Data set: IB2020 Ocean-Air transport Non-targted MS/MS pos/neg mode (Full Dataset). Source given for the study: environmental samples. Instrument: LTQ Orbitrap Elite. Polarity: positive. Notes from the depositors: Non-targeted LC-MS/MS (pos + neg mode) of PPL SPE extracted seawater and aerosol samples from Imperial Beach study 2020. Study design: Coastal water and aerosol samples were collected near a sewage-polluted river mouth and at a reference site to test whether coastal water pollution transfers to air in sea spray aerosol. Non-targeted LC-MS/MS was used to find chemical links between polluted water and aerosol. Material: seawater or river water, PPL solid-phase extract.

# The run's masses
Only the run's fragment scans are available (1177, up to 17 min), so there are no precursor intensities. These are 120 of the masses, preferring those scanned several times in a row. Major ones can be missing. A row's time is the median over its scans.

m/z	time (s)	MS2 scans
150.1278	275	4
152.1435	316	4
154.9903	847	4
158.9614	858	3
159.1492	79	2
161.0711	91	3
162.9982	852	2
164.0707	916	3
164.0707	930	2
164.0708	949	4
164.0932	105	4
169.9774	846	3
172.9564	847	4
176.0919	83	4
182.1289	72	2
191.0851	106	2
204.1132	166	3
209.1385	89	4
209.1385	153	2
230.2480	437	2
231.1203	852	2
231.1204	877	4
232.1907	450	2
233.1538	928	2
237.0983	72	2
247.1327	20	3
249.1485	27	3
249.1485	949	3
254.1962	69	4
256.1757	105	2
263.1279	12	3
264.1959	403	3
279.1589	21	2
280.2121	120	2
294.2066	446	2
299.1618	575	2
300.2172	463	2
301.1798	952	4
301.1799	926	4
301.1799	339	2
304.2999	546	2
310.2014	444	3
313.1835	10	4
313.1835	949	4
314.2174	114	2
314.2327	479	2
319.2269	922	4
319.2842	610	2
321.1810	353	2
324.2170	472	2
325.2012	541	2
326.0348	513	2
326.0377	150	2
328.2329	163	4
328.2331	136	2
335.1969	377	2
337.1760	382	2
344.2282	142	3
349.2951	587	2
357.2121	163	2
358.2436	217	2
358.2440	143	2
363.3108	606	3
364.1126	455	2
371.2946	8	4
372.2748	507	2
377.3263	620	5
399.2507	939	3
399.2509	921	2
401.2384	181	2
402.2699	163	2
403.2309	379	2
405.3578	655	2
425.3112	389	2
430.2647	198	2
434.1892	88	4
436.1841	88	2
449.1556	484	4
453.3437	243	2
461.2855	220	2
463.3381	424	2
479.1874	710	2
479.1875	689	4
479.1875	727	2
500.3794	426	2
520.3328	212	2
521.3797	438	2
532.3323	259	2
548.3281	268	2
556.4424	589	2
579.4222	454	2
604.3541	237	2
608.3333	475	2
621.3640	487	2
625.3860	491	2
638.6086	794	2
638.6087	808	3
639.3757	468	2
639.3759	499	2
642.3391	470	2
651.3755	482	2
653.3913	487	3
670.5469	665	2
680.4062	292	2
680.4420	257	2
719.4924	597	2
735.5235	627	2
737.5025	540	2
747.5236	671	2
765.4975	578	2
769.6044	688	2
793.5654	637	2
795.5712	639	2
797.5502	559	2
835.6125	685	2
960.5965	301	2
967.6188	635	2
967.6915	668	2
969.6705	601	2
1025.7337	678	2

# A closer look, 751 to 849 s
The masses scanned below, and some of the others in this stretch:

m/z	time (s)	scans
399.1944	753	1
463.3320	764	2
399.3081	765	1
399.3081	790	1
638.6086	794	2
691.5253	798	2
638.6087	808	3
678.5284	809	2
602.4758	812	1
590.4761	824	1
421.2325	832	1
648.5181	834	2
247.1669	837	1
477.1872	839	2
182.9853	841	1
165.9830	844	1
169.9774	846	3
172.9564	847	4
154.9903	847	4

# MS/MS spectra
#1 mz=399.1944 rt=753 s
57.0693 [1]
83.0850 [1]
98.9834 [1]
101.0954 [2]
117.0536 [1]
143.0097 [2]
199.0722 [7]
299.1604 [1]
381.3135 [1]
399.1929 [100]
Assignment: By mass alone: 117.0536 C5H9O3+, 101.0954 C6H13O+, 83.0850 C6H11+, 57.0693 C4H9+.

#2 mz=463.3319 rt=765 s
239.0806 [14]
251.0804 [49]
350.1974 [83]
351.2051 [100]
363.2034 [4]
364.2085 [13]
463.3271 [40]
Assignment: [M+H]+ of C30H42N2O2; a weak lead is 1,4-bis(octylamino)anthracene-9,10-dione, CCCCCCCCNc1ccc(NCCCCCCCC)c2c1C(=O)c1ccccc1C2=O or something close to it. Class: Anthracenes.
Possible structures for C30H42N2O2 [M+H]+ (probability):
  1,4-bis(octylamino)anthracene-9,10-dione, CCCCCCCCNc1ccc(NCCCCCCCC)c2c1C(=O)c1ccccc1C2=O (0.26)
  1,4-bis(2-ethylhexylamino)anthracene-9,10-dione, CCCCC(CC)CNc1ccc(NCC(CC)CCCC)c2c1C(=O)c1ccccc1C2=O (0.26)
  none of these (0.48)

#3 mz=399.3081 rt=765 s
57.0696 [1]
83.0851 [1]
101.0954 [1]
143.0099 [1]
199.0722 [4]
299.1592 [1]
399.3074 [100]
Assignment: Candidate ion formulas, none certain: C21H44NaO5+ 0.16. By mass alone: 101.0954 C6H13O+, 83.0851 C6H11+, 57.0696 C4H9+.

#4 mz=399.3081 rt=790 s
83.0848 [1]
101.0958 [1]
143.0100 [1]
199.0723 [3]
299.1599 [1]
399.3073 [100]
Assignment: Candidate ion formulas, none certain: C21H44NaO5+ 0.11. By mass alone: 101.0958 C6H13O+, 83.0848 C6H11+.

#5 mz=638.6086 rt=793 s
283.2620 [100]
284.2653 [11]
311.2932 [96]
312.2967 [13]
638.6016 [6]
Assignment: Tentative composition C40H80NO4+.

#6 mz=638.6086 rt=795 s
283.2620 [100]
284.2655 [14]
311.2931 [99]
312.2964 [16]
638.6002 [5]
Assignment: Tentative composition C40H80NO4+.

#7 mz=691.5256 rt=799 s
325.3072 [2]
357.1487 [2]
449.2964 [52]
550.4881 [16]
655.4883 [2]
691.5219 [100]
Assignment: Ion C38H72N2NaO7+, likely [M+Na]+ of C38H72N2O7; structure open. This scan alone may not settle the call.
Possible structures for C38H72N2O7 [M+Na]+ (probability):
  CC(C)CCCCCCCCCCCC(=O)OC(CCCCCCCCCCCC(C)C)CC(=O)NCCC(=O)NC(CO)C(=O)O (0.08)
  COC(=O)C(CO)NC(=O)CNC(=O)CC(CCCCCCCCCCCC(C)C)OC(=O)CCCCCCCCCCCC(C)C (in silico) (0.08)
  CC(C)CCCCCCCCCCCC(=O)OC(CCCCCCCCCCCC(C)C)CC(=O)NCC(=O)NC(C(=O)O)C(C)O (0.03)
  none of these (0.81)

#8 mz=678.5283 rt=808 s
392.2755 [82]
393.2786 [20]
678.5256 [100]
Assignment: Ion C38H73NNaO7+, likely [M+Na]+ of C38H73NO7; structure open.

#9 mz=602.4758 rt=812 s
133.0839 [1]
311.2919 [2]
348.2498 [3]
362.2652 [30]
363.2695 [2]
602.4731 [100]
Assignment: Tentative composition C35H65NNaO5+.
Possible structures for C35H65NO5 [M+Na]+ (probability):
  COC(=O)CNC(=O)CC(CCCCCCCCCCCC(C)C)OC(=O)CCC=CCCCCCCCC(C)C (0.12)
  none of these (0.88)

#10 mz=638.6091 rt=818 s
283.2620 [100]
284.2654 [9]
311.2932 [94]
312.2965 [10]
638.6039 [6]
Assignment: Tentative composition C40H80NO4+.

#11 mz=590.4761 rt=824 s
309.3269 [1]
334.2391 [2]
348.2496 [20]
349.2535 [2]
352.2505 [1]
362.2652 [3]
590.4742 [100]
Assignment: Tentative composition C34H65NNaO5+. This scan alone may not settle the call.
Possible structures for C34H65NO5 [M+Na]+ (probability):
  CC(C)CCCCCCCCCCCC(=O)OC(CCCCCCCCCCCC(C)C)CC(=O)NCC(=O)O (0.28)
  none of these (0.72)

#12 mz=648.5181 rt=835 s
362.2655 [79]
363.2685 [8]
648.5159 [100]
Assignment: Tentative composition C37H71NNaO6+.

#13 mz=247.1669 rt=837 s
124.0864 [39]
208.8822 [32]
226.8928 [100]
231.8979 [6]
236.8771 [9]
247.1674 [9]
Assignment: Reads as inorganic or metal-containing ion. This scan alone may not settle the call.

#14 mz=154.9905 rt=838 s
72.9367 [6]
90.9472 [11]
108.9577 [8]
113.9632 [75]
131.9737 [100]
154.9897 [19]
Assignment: Reads as inorganic or metal-containing ion.

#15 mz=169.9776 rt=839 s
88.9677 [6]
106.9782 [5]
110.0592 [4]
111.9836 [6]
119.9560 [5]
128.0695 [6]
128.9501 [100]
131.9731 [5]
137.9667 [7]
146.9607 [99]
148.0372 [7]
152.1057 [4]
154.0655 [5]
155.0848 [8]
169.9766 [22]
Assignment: Reads as inorganic or metal-containing ion.

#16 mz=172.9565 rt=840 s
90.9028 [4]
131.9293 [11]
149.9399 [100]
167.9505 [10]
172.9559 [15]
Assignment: Reads as inorganic or metal-containing ion.

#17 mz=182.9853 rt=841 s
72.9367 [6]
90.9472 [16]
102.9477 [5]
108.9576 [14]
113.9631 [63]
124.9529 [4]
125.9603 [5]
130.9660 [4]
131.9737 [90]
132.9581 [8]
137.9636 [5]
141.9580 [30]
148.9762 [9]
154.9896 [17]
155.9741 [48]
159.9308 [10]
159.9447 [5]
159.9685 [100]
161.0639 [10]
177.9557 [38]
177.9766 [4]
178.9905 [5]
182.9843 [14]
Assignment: Reads as inorganic or metal-containing ion.

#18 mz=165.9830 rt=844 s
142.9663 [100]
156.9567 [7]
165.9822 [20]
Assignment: Reads as inorganic or metal-containing ion.

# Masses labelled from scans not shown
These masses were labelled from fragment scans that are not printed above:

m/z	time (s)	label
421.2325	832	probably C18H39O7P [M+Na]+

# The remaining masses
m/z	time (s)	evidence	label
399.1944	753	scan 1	unlabelled
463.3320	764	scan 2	tentatively 1,4-bis(octylamino)anthracene-9,10-dione or an isomer, C30H42N2O2 [M+H]+, usually a lab contaminant
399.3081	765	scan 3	unlabelled
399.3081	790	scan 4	unlabelled
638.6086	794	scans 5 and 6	tentatively C40H80NO4+
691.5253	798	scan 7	probably C38H72N2O7 [M+Na]+
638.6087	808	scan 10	tentatively C40H80NO4+
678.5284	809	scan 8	probably C38H73NO7 [M+Na]+
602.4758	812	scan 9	tentatively C35H65NNaO5+
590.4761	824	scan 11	tentatively C34H65NNaO5+
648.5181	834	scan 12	tentatively C37H71NNaO6+
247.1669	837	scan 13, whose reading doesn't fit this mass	unlabelled
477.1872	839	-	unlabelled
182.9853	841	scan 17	probably an inorganic or metal-containing ion
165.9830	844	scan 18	probably an inorganic or metal-containing ion
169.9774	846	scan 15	probably an inorganic or metal-containing ion
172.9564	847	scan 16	probably an inorganic or metal-containing ion
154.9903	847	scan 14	probably an inorganic or metal-containing ion